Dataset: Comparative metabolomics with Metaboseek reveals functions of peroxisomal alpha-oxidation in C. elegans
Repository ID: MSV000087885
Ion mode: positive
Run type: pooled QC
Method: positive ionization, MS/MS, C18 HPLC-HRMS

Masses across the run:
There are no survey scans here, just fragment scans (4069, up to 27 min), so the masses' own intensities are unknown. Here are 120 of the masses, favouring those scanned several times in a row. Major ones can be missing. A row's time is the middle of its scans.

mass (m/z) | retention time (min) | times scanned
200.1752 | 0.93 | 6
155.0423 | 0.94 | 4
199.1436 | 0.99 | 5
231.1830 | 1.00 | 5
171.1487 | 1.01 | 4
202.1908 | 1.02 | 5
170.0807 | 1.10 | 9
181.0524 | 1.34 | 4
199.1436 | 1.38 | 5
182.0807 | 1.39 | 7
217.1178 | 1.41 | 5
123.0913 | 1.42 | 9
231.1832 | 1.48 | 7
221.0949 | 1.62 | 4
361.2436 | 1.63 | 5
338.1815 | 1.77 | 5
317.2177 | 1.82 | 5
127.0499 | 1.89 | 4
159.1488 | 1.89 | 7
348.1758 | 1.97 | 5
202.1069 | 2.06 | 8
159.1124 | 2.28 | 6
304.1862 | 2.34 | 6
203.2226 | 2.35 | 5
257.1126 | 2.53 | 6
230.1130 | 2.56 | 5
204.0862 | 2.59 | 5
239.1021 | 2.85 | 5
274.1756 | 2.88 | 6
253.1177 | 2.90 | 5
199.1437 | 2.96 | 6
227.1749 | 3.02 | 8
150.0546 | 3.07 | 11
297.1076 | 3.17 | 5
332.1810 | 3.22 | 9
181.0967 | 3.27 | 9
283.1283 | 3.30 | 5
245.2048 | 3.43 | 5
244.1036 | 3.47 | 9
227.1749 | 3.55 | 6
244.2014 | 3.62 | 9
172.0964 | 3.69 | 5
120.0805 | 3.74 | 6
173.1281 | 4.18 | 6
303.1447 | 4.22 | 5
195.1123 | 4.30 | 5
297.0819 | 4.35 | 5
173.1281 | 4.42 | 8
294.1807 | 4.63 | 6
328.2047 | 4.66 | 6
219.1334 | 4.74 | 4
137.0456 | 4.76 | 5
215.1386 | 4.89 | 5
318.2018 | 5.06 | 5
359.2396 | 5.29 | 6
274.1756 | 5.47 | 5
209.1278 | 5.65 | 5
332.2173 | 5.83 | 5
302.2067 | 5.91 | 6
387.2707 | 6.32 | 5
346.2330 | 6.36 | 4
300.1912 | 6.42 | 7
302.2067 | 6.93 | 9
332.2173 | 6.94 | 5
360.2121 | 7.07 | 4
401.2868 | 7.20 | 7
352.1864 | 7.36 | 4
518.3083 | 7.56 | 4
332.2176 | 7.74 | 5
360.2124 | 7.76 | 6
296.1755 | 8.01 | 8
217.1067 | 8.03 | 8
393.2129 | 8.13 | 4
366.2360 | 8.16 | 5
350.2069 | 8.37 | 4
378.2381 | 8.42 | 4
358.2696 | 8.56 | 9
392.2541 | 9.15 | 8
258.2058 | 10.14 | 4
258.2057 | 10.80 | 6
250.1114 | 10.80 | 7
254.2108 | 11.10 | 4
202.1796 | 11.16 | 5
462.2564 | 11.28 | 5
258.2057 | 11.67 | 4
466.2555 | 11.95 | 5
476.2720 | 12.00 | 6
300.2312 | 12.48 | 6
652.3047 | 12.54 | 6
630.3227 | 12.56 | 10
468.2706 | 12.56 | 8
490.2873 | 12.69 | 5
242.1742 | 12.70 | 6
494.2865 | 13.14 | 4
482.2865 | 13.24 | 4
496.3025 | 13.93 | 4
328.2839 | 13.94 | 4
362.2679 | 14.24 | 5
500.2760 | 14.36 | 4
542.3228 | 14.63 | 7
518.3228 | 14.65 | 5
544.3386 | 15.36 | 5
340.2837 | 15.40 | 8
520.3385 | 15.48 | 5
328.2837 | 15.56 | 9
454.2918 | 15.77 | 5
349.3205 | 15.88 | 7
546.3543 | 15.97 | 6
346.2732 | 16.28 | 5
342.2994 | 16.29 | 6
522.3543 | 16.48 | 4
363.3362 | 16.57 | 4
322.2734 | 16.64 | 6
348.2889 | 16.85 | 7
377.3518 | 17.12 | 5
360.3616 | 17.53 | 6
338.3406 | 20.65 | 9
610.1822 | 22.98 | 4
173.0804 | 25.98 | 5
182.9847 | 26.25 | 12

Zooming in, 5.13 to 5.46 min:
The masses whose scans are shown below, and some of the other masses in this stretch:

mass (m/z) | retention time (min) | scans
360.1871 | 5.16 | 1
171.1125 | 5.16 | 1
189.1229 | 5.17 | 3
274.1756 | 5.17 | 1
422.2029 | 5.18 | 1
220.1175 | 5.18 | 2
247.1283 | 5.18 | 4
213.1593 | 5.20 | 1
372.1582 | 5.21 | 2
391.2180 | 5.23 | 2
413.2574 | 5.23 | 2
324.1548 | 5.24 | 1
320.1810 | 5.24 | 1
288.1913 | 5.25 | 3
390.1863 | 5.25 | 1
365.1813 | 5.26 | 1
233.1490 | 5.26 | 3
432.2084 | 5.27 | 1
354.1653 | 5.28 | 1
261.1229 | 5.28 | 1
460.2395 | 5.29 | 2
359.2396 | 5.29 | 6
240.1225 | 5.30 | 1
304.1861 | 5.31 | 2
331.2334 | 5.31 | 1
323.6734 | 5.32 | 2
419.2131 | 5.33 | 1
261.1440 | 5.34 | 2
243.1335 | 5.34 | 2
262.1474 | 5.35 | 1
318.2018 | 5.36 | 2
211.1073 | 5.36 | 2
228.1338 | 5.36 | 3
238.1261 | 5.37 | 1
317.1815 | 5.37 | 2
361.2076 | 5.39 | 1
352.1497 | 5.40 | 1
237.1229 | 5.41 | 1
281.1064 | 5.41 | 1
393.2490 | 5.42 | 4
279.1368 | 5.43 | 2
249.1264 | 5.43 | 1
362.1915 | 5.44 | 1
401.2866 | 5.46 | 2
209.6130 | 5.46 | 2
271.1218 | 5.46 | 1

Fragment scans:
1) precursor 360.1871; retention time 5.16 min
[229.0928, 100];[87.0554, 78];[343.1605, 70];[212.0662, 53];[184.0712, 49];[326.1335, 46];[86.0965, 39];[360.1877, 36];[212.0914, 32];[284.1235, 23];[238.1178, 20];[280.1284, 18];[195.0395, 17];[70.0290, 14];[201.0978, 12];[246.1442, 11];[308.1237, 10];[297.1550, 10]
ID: Formula C14H25N5O6 ([M+H]+), rings plus double bonds: 5. No structure assigned.
Peak assignments: 70.0290 = C3H4NO+; 86.0965 = C5H12N+; 87.0554 = C3H7N2O+; 184.0712 = C7H10N3O3+; 195.0395 = C8H7N2O4+; 201.0978 = C7H13N4O3+; 212.0662 = C8H10N3O4+; 212.0914 = C10H14NO4+; 229.0928 = C8H13N4O4+; 238.1178 = C11H16N3O3+; 246.1442 = C10H20N3O4+; 280.1284 = C13H18N3O4+; 284.1235 = C12H18N3O5+; 297.1550 = C13H21N4O4+; 343.1605 = C14H23N4O6+; 360.1877 = C14H26N5O6+ precursor

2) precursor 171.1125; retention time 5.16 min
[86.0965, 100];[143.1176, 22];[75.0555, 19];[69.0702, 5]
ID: Composition C8H15N2O2+; not identified further. Estimated probability 1.00. Class: Carboxylic acids and derivatives.
Peak assignments: 69.0702 = C5H9+; 75.0555 = C2H7N2O+; 86.0965 = C5H12N+; 143.1176 = C7H15N2O+

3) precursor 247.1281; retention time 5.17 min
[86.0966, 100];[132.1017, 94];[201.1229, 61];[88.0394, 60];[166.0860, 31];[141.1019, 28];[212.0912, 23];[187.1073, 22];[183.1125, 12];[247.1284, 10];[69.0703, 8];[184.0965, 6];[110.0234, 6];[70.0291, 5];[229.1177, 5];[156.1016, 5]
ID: C10H18N2O5, seen as [M+H]+. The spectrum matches aspartylleucine, CC(C)CC(NC(=O)C(N)CC(=O)O)C(=O)O (MSI level 2). Isomers are not excluded.
Peak assignments: 69.0703 = C5H9+; 70.0291 = C3H4NO+; 86.0966 = C5H12N+; 88.0394 = C3H6NO2+; 110.0234 = C5H4NO2+; 132.1017 = C6H14NO2+; 141.1019 = C7H13N2O+; 156.1016 = C8H14NO2+; 166.0860 = C9H12NO2+; 183.1125 = C9H15N2O2+; 184.0965 = C9H14NO3+; 187.1073 = C8H15N2O3+; 201.1229 = C9H17N2O3+; 212.0912 = C10H14NO4+; 229.1177 = C10H17N2O4+; 247.1284 = C10H19N2O5+ precursor

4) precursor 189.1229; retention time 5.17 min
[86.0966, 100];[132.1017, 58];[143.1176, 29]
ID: Likely formula C8H16N2O3 ([M+H]+, ion C8H17N2O3+). Estimated probability 0.98.
Ranked candidates for C8H16N2O3 [M+H]+: Gly-Ile, CCC(C)C(NC(=O)CN)C(=O)O 0.16; Gly-Leu, CC(C)CC(NC(=O)CN)C(=O)O 0.12; other 0.72
Peak assignments: 86.0966 = C5H12N+; 132.1017 = C6H14NO2+; 143.1176 = C7H15N2O+

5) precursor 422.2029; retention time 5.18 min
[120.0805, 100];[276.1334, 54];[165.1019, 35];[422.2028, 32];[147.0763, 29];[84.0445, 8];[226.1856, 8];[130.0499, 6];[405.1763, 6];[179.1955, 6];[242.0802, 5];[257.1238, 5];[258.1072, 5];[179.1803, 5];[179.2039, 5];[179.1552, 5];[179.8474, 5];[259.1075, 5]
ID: [M+H]+ of C19H27N5O6; probably Phe-Gln-Gln, NC(=O)CCC(NC(=O)C(CCC(N)=O)NC(=O)C(N)Cc1ccccc1)C(=O)O or a near isomer. Estimated probability 0.72.
Peak assignments: 84.0445 = C4H6NO+; 120.0805 = C8H10N+; 130.0499 = C5H8NO3+; 147.0763 = C5H11N2O3+; 165.1019 = C9H13N2O+; 242.0802 = C14H12NO3+; 257.1238 = C10H17N4O4+; 258.1072 = C10H16N3O5+; 259.1075 = C14H15N2O3+; 276.1334 = C14H18N3O3+; 405.1763 = C19H25N4O6+; 422.2028 = C19H28N5O6+ precursor

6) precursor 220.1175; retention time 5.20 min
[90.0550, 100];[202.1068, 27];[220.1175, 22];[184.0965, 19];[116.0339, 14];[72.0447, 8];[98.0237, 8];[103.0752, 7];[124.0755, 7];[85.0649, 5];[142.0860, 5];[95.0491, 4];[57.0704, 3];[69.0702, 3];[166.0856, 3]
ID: Level 2: pantothenic acid | C9H17NO5 | [M+H]+ | CC(C)(CO)C(O)C(=O)NCCC(=O)O. (Organic oxygen compounds / Organooxygen compounds).
Peak assignments: 57.0704 = C4H9+; 69.0702 = C5H9+; 72.0447 = C3H6NO+; 85.0649 = C5H9O+; 90.0550 = C3H8NO2+; 95.0491 = C6H7O+; 98.0237 = C4H4NO2+; 103.0752 = C5H11O2+ (*C(O)C(C)(C)CO); 116.0339 = C4H6NO3+ (*C(=O)NCCC(=O)O); 124.0755 = C7H10NO+; 142.0860 = C7H12NO2+; 166.0856 = C9H12NO2+; 184.0965 = C9H14NO3+; 202.1068 = C9H16NO4+; 220.1175 = C9H18NO5+ precursor

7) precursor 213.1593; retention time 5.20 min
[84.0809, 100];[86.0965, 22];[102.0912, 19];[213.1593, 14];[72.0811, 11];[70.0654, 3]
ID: Composition C11H21N2O2+; not identified further. Estimated probability 0.98. Class: Carboxylic acids and derivatives.
Peak assignments: 72.0811 = C4H10N+; 84.0809 = C5H10N+; 86.0965 = C5H12N+; 102.0912 = C5H12NO+; 213.1593 = C11H21N2O2+ precursor

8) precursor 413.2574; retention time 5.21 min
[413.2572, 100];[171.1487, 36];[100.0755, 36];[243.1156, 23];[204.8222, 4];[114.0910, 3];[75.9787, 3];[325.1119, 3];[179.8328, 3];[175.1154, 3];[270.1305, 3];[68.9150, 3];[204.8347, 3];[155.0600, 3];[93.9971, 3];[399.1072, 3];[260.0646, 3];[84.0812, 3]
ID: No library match. Candidate ion formulas, none certain: C20H37N4O3S+, score 0.32. Small ions: 171.1487 C9H19N2O+, 114.0910 C6H12NO+, 100.0755 C5H10NO+.

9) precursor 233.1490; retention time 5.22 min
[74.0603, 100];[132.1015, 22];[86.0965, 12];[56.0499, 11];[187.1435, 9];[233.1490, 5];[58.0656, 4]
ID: Likely formula C10H20N2O4 ([M+H]+, ion C10H21N2O4+). Estimated probability 0.99. Class: Carboxylic acids and derivatives.
Peak assignments: 56.0499 = C3H6N+; 74.0603 = C3H8NO+; 86.0965 = C5H12N+; 132.1015 = C6H14NO2+; 187.1435 = C9H19N2O2+; 233.1490 = C10H21N2O4+ precursor

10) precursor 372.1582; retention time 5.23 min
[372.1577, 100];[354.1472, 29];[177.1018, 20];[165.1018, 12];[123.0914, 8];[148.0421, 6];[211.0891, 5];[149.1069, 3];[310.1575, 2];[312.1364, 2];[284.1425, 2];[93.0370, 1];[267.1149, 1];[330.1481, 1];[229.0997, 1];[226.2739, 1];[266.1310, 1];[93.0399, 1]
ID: Best ion formula, uncertain: C16H26N3O5S+. Estimated probability 0.54.
Peak assignments: 93.0370 = C3H9OS+; 123.0914 = C7H11N2+; 148.0421 = C5H10NO2S+; 149.1069 = C9H13N2+; 165.1018 = C9H13N2O+; 177.1018 = C10H13N2O+; 211.0891 = C10H15N2OS+; 229.0997 = C10H17N2O2S+; 266.1310 = C13H20N3OS+; 267.1149 = C13H19N2O2S+; 284.1425 = C13H22N3O2S+; 310.1575 = C15H24N3O2S+; 312.1364 = C14H22N3O3S+; 330.1481 = C14H24N3O4S+; 354.1472 = C16H24N3O4S+; 372.1577 = C16H26N3O5S+ precursor

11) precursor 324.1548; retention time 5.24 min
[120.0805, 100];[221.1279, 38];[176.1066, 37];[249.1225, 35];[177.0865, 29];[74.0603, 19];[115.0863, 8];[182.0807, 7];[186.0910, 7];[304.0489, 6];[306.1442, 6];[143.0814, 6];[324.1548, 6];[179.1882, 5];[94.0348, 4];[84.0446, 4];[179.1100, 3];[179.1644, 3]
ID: Tentatively Phe-Thr-Gly, CC(O)C(NC(=O)C(N)Cc1ccccc1)C(=O)NCC(=O)O or a related isomer (C15H21N3O5, [M+H]+). Estimated probability 0.51.
Peak assignments: 74.0603 = C3H8NO+; 115.0863 = C5H11N2O+; 120.0805 = C8H10N+; 143.0814 = C6H11N2O2+; 176.1066 = C11H14NO+; 177.0865 = C6H13N2O4+; 182.0807 = C9H12NO3+; 186.0910 = C12H12NO+; 221.1279 = C12H17N2O2+; 249.1225 = C13H17N2O3+; 306.1442 = C15H20N3O4+; 324.1548 = C15H22N3O5+ precursor

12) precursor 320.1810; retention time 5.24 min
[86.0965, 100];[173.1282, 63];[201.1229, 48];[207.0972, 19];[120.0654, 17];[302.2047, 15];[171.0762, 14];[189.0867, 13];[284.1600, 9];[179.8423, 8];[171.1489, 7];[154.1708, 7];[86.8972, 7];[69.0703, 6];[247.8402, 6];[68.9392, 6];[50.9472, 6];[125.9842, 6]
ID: Likely formula C13H25N3O6 ([M+H]+, ion C13H26N3O6+). Estimated probability 0.92. Class: Polypeptides.
Ranked candidates for C13H25N3O6 [M+H]+: Leu-Ser-Thr, CC(C)CC(N)C(=O)NC(CO)C(=O)NC(C(=O)O)C(C)O 0.21; Ile-Ser-Thr, CCC(C)C(N)C(=O)NC(CO)C(=O)NC(C(=O)O)C(C)O 0.04; other 0.75
Peak assignments: 69.0703 = C5H9+; 86.0965 = C5H12N+; 120.0654 = C4H10NO3+; 171.0762 = C7H11N2O3+; 171.1489 = C9H19N2O+; 173.1282 = C8H17N2O2+; 189.0867 = C7H13N2O4+; 201.1229 = C9H17N2O3+; 207.0972 = C7H15N2O5+; 284.1600 = C13H22N3O4+

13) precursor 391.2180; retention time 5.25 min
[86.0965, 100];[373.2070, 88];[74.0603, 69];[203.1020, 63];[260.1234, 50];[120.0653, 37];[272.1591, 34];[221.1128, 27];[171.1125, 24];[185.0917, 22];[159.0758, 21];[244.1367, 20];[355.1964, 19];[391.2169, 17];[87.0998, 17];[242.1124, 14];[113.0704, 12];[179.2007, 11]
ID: Likely formula C16H30N4O7 ([M+H]+, ion C16H31N4O7+). Estimated probability 0.97. Class: Polypeptides.
Ranked candidates for C16H30N4O7 [M+H]+: CC(C)CC(N)C(=O)NCC(=O)NC(C(=O)NC(C(=O)O)C(C)O)C(C)O (in silico) 0.13; other 0.87
Peak assignments: 74.0603 = C3H8NO+; 86.0965 = C5H12N+; 113.0704 = C5H9N2O+; 120.0653 = C4H10NO3+; 159.0758 = C6H11N2O3+; 171.1125 = C8H15N2O2+; 185.0917 = C8H13N2O3+; 203.1020 = C8H15N2O4+; 221.1128 = C8H17N2O5+; 242.1124 = C10H16N3O4+; 260.1234 = C10H18N3O5+; 272.1591 = C12H22N3O4+; 355.1964 = C16H27N4O5+; 373.2070 = C16H29N4O6+; 391.2169 = C16H31N4O7+ precursor

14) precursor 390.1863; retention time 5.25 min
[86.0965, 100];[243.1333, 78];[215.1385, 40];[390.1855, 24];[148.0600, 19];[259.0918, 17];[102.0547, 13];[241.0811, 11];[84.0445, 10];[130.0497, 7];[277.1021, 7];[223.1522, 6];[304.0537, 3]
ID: Tentatively Leu-Glu-Glu, CC(C)CC(N)C(=O)NC(CCC(=O)O)C(=O)NC(CCC(=O)O)C(=O)O or a related isomer (C16H27N3O8, [M+H]+). Estimated probability 0.52.
Ranked candidates for C16H27N3O8 [M+H]+: Leu-Glu-Glu, CC(C)CC(N)C(=O)NC(CCC(=O)O)C(=O)NC(CCC(=O)O)C(=O)O 0.40; Ile-Glu-Glu, CCC(C)C(N)C(=O)NC(CCC(=O)O)C(=O)NC(CCC(=O)O)C(=O)O 0.06; other 0.54
Peak assignments: 84.0445 = C4H6NO+; 86.0965 = C5H12N+; 102.0547 = C4H8NO2+; 130.0497 = C5H8NO3+; 148.0600 = C5H10NO4+; 215.1385 = C10H19N2O3+; 241.0811 = C10H13N2O5+; 243.1333 = C11H19N2O4+; 259.0918 = C10H15N2O6+; 277.1021 = C10H17N2O7+; 390.1855 = C16H28N3O8+ precursor

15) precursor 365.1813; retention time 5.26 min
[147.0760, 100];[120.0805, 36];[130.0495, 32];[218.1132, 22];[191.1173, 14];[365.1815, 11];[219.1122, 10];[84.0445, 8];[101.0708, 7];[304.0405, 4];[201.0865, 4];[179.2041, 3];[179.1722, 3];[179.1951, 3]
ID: Tentatively Phe-Ala-Gln, CC(NC(=O)C(N)Cc1ccccc1)C(=O)NC(CCC(N)=O)C(=O)O or a related isomer (C17H24N4O5, [M+H]+). Estimated probability 0.51.
Ranked candidates for C17H24N4O5 [M+H]+: Phe-Ala-Gln, CC(NC(=O)C(N)Cc1ccccc1)C(=O)NC(CCC(N)=O)C(=O)O 0.34; Ala-Phe-Gln, CC(N)C(=O)NC(Cc1ccccc1)C(=O)NC(CCC(N)=O)C(=O)O 0.15; Phe-Gln-Ala, CC(NC(=O)C(CCC(N)=O)NC(=O)C(N)Cc1ccccc1)C(=O)O 0.03; other 0.48
Peak assignments: 84.0445 = C4H6NO+; 101.0708 = C4H9N2O+; 120.0805 = C8H10N+; 130.0495 = C5H8NO3+; 147.0760 = C5H11N2O3+; 191.1173 = C11H15N2O+; 218.1132 = C8H16N3O4+; 219.1122 = C12H15N2O2+; 365.1815 = C17H25N4O5+ precursor

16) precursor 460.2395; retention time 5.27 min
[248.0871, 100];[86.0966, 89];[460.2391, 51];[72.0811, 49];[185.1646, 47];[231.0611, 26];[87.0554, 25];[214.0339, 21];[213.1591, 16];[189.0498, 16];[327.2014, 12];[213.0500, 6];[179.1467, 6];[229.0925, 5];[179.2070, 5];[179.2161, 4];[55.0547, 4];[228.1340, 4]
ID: Likely formula C19H33N5O8 ([M+H]+, ion C19H34N5O8+). Estimated probability 0.98. Class: Polypeptides.
Ranked candidates for C19H33N5O8 [M+H]+: CCC(C)C(NC(=O)C(N)C(C)C)C(=O)NC(CC(N)=O)C(=O)NC(CC(=O)O)C(=O)O (in silico) 0.15; CC(C)CC(NC(=O)C(N)C(C)C)C(=O)NC(CC(N)=O)C(=O)NC(CC(=O)O)C(=O)O (in silico) 0.03; other 0.82
Peak assignments: 55.0547 = C4H7+; 72.0811 = C4H10N+; 86.0966 = C5H12N+; 87.0554 = C3H7N2O+; 185.1646 = C10H21N2O+; 189.0498 = C6H9N2O5+; 213.0500 = C8H9N2O5+; 213.1591 = C11H21N2O2+; 214.0339 = C8H8NO6+; 228.1340 = C10H18N3O3+; 229.0925 = C8H13N4O4+; 231.0611 = C8H11N2O6+; 248.0871 = C8H14N3O6+; 460.2391 = C19H34N5O8+ precursor

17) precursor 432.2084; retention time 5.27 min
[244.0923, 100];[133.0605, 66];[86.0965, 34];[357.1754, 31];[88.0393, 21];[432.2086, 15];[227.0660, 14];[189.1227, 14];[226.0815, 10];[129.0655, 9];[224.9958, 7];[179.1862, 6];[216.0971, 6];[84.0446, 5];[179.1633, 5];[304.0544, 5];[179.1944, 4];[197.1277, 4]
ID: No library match. No confident formula. Small ions: 129.0655 C5H9N2O2+, 88.0393 C3H6NO2+, 86.0965 C5H12N+, 84.0446 C4H6NO+. Possible markers: 86.0965 (leucine or isoleucine immonium).

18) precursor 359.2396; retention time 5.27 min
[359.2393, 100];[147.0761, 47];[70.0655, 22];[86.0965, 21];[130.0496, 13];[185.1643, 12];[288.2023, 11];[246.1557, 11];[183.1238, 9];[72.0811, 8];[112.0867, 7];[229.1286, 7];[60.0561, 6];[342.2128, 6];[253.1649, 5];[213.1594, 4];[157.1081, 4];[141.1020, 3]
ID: Tentatively Arg-Ala-Ile, CCC(C)C(NC(=O)C(C)NC(=O)C(N)CCCN=C(N)N)C(=O)O or a related isomer (C15H30N6O4, [M+H]+). Estimated probability 0.51. Class: Polypeptides.
Ranked candidates for C15H30N6O4 [M+H]+: Arg-Ala-Ile, CCC(C)C(NC(=O)C(C)NC(=O)C(N)CCCN=C(N)N)C(=O)O 0.27; Arg-Ala-Leu, CC(C)CC(NC(=O)C(C)NC(=O)C(N)CCCN=C(N)N)C(=O)O 0.04; other 0.69
Peak assignments: 70.0655 = C4H8N+; 72.0811 = C4H10N+; 86.0965 = C5H12N+; 112.0867 = C5H10N3+; 130.0496 = C5H8NO3+; 141.1020 = C7H13N2O+; 147.0761 = C5H11N2O3+; 157.1081 = C6H13N4O+; 183.1238 = C8H15N4O+; 185.1643 = C10H21N2O+; 213.1594 = C11H21N2O2+; 229.1286 = C9H17N4O3+; 246.1557 = C9H20N5O3+; 253.1649 = C12H21N4O2+; 288.2023 = C12H26N5O3+; 342.2128 = C15H28N5O4+; 359.2393 = C15H31N6O4+ precursor

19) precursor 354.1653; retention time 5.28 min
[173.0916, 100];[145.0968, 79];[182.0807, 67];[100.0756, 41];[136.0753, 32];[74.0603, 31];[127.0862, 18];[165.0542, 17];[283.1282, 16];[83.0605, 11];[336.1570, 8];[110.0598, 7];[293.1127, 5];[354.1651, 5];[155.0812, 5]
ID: Likely formula C16H23N3O6 ([M+H]+, ion C16H24N3O6+). Estimated probability 0.94. Class: Polypeptides.
Ranked candidates for C16H23N3O6 [M+H]+: Thr-Ala-Tyr, CC(NC(=O)C(N)C(C)O)C(=O)NC(Cc1ccc(O)cc1)C(=O)O 0.07; Ala-Thr-Tyr, CC(N)C(=O)NC(C(=O)NC(Cc1ccc(O)cc1)C(=O)O)C(C)O 0.04; other 0.89
Peak assignments: 74.0603 = C3H8NO+; 83.0605 = C4H7N2+; 100.0756 = C5H10NO+; 110.0598 = C6H8NO+; 127.0862 = C6H11N2O+; 136.0753 = C8H10NO+; 145.0968 = C6H13N2O2+; 155.0812 = C7H11N2O2+; 165.0542 = C9H9O3+; 173.0916 = C7H13N2O3+; 182.0807 = C9H12NO3+; 283.1282 = C13H19N2O5+; 293.1127 = C14H17N2O5+; 354.1651 = C16H24N3O6+ precursor

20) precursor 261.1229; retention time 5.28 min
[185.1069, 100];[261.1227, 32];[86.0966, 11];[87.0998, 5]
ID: Likely formula C14H16N2O3 ([M+H]+, ion C14H17N2O3+). Estimated probability 0.79.
Peak assignments: 86.0966 = C5H12N+; 185.1069 = C12H13N2+; 261.1227 = C14H17N2O3+ precursor

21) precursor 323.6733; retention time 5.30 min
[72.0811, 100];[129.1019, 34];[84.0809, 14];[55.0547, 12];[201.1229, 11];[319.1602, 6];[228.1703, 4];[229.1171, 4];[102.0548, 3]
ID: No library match. No confident formula. Small ions: 84.0809 C5H10N+, 72.0811 C4H10N+.

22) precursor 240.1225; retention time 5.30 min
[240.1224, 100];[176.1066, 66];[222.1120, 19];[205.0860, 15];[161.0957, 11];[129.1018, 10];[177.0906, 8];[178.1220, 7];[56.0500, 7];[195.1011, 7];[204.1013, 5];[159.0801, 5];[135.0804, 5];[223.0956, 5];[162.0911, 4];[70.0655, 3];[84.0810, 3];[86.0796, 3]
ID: Likely formula C12H17NO4 ([M+H]+, ion C12H18NO4+). Estimated probability 0.84.
Peak assignments: 56.0500 = C3H6N+; 70.0655 = C4H8N+; 84.0810 = C5H10N+; 135.0804 = C9H11O+; 159.0801 = C11H11O+; 161.0957 = C11H13O+; 162.0911 = C10H12NO+; 176.1066 = C11H14NO+; 177.0906 = C11H13O2+; 178.1220 = C11H16NO+; 195.1011 = C11H15O3+; 204.1013 = C12H14NO2+; 205.0860 = C12H13O3+; 222.1120 = C12H16NO3+; 223.0956 = C12H15O4+; 240.1224 = C12H18NO4+ precursor

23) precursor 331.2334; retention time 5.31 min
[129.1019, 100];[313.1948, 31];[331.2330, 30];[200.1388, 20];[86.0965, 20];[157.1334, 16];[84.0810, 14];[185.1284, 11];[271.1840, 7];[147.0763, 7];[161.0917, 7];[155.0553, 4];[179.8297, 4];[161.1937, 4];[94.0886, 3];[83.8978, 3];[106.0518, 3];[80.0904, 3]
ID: Best ion formula, uncertain: C15H31N4O4+. Estimated probability 0.51.
Ranked candidates for C15H30N4O4 [M+H]+: isoleucylalanyllysine, CCC(C)C(N)C(=O)NC(C)C(=O)NC(CCCCN)C(=O)O 0.16; Lys-Ala-Ile, CCC(C)C(NC(=O)C(C)NC(=O)C(N)CCCCN)C(=O)O 0.08; Ala-Lys-Leu, CC(C)CC(NC(=O)C(CCCCN)NC(=O)C(C)N)C(=O)O 0.05; Lys-Ile-Ala, CCC(C)C(NC(=O)C(N)CCCCN)C(=O)NC(C)C(=O)O 0.04; Lys-Leu-Ala, CC(C)CC(NC(=O)C(N)CCCCN)C(=O)NC(C)C(=O)O 0.03; other 0.64
Peak assignments: 84.0810 = C5H10N+; 86.0965 = C5H12N+; 129.1019 = C6H13N2O+; 147.0763 = C5H11N2O3+; 155.0553 = C5H7N4O2+; 157.1334 = C8H17N2O+; 161.0917 = C6H13N2O3+; 185.1284 = C9H17N2O2+; 200.1388 = C9H18N3O2+; 331.2330 = C15H31N4O4+ precursor

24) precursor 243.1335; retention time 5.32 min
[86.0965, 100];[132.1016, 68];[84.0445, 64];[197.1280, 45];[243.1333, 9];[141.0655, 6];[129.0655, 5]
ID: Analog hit: Pyroglutamylvaline | CC(C)C(NC(=O)C1CCC(=O)N1)C(=O)O | [M+H]+ | delta +14.0157 | +CH2. That gives C11H18N2O4 ([M+H]+). Most simply one more CH2 (methylated form or homolog), position undetermined. The formula is firmer than the structure.
Peak assignments: 84.0445 = C4H6NO+; 86.0965 = C5H12N+; 129.0655 = C5H9N2O2+; 132.1016 = C6H14NO2+; 197.1280 = C10H17N2O2+; 243.1333 = C11H19N2O4+ precursor

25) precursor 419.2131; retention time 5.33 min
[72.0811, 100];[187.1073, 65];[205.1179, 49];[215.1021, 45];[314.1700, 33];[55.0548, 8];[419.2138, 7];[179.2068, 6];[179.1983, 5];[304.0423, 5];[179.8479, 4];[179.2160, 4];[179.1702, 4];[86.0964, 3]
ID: Likely formula C17H30N4O8 ([M+H]+, ion C17H31N4O8+). Estimated probability 0.96.
Peak assignments: 55.0548 = C4H7+; 72.0811 = C4H10N+; 187.1073 = C8H15N2O3+; 205.1179 = C8H17N2O4+; 215.1021 = C9H15N2O4+; 314.1700 = C14H24N3O5+; 419.2138 = C17H31N4O8+ precursor

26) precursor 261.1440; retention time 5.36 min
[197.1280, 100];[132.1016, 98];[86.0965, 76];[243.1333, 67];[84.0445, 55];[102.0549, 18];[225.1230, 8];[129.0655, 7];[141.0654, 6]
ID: Likely formula C11H20N2O5 ([M+H]+, ion C11H21N2O5+). Estimated probability 0.98.
Ranked candidates for C11H20N2O5 [M+H]+: Glu-Leu, CC(C)CC(NC(=O)C(N)CCC(=O)O)C(=O)O 0.50; glutamylisoleucine, CCC(C)C(NC(=O)C(N)CCC(=O)O)C(=O)O 0.04; other 0.46
Peak assignments: 84.0445 = C4H6NO+; 86.0965 = C5H12N+; 102.0549 = C4H8NO2+; 129.0655 = C5H9N2O2+; 132.1016 = C6H14NO2+; 141.0654 = C6H9N2O2+; 197.1280 = C10H17N2O2+; 225.1230 = C11H17N2O3+; 243.1333 = C11H19N2O4+

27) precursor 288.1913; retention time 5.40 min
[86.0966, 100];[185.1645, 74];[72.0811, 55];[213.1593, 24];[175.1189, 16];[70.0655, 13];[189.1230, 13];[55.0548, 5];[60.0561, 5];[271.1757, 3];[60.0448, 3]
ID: Tentatively Ile-Val-Gly, CCC(C)C(N)C(=O)NC(C(=O)NCC(=O)O)C(C)C or a related isomer (C13H25N3O4, [M+H]+). Estimated probability 0.51. Class: Polypeptides.
Ranked candidates for C13H25N3O4 [M+H]+: Ile-Val-Gly, CCC(C)C(N)C(=O)NC(C(=O)NCC(=O)O)C(C)C 0.43; Val-Ile-Gly, CCC(C)C(NC(=O)C(N)C(C)C)C(=O)NCC(=O)O 0.04; other 0.53
Peak assignments: 55.0548 = C4H7+; 70.0655 = C4H8N+; 72.0811 = C4H10N+; 86.0966 = C5H12N+; 185.1645 = C10H21N2O+; 189.1230 = C8H17N2O3+; 213.1593 = C11H21N2O2+

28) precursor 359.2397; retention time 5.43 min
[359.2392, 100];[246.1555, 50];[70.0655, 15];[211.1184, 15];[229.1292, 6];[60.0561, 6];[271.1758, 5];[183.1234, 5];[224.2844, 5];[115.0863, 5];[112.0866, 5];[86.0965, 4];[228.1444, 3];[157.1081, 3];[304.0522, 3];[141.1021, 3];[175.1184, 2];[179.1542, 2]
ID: Likely formula C15H30N6O4 ([M+H]+, ion C15H31N6O4+). Estimated probability 0.95.
Peak assignments: 70.0655 = C4H8N+; 86.0965 = C5H12N+; 112.0866 = C5H10N3+; 115.0863 = C5H11N2O+; 141.1021 = C7H13N2O+; 157.1081 = C6H13N4O+; 175.1184 = C6H15N4O2+; 179.1542 = C11H19N2+; 183.1234 = C8H15N4O+; 211.1184 = C9H15N4O2+; 228.1444 = C9H18N5O2+; 229.1292 = C9H17N4O3+; 246.1555 = C9H20N5O3+; 271.1758 = C12H23N4O3+; 359.2392 = C15H31N6O4+ precursor

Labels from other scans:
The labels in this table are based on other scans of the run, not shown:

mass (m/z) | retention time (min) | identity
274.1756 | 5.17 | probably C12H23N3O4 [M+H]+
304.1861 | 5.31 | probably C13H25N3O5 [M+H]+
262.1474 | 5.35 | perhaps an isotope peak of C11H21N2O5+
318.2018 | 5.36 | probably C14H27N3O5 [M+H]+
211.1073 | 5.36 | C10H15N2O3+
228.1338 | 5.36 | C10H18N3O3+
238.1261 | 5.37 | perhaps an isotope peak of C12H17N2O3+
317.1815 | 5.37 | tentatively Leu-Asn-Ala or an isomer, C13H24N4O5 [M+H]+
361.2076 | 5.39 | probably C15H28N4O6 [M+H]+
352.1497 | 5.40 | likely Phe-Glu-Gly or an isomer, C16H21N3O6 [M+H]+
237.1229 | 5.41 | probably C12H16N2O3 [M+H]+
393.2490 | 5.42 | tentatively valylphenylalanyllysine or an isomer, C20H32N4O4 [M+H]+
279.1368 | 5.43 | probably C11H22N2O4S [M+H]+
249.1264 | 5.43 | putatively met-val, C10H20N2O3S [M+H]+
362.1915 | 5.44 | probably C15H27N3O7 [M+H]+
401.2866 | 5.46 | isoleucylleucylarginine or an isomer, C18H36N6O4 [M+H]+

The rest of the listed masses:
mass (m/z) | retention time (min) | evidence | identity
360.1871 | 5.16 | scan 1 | probably C14H25N5O6 [M+H]+
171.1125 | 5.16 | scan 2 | C8H15N2O2+
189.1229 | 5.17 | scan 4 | probably C8H16N2O3 [M+H]+
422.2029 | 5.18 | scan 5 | likely Phe-Gln-Gln or an isomer, C19H27N5O6 [M+H]+
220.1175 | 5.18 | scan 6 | putatively pantothenic acid, C9H17NO5 [M+H]+
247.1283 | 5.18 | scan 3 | putatively aspartylleucine or an isomer, C10H18N2O5 [M+H]+
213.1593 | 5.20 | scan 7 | C11H21N2O2+
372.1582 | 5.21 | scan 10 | tentatively C16H26N3O5S+
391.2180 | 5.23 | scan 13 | probably C16H30N4O7 [M+H]+
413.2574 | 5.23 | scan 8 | unknown
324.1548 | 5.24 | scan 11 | tentatively Phe-Thr-Gly or an isomer, C15H21N3O5 [M+H]+
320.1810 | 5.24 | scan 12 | probably C13H25N3O6 [M+H]+
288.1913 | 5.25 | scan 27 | tentatively Ile-Val-Gly or an isomer, C13H25N3O4 [M+H]+
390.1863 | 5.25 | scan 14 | tentatively Leu-Glu-Glu or an isomer, C16H27N3O8 [M+H]+
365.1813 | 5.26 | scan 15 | tentatively Phe-Ala-Gln or an isomer, C17H24N4O5 [M+H]+
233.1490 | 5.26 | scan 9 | probably C10H20N2O4 [M+H]+
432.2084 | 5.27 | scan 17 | unknown
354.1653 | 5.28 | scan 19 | probably C16H23N3O6 [M+H]+
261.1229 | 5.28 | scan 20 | probably C14H16N2O3 [M+H]+
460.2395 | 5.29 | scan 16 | probably C19H33N5O8 [M+H]+
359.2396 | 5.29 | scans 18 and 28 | tentatively Arg-Ala-Ile or an isomer, C15H30N6O4 [M+H]+
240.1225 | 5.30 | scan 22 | probably C12H17NO4 [M+H]+
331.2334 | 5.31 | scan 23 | tentatively C15H31N4O4+
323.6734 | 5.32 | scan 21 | unknown
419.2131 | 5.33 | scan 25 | probably C17H30N4O8 [M+H]+
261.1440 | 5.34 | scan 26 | probably C11H20N2O5 [M+H]+
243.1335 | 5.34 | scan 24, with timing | probably [M+H-H2O]+ of the molecule that gives 261.1440 (C11H20N2O5)
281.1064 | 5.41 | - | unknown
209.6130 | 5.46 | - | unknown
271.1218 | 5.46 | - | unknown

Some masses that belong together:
- At 5.34 min, 2 masses probably come from one molecule, C11H20N2O5: 261.1440 [M+H]+ and 243.1335 [M+H-H2O]+.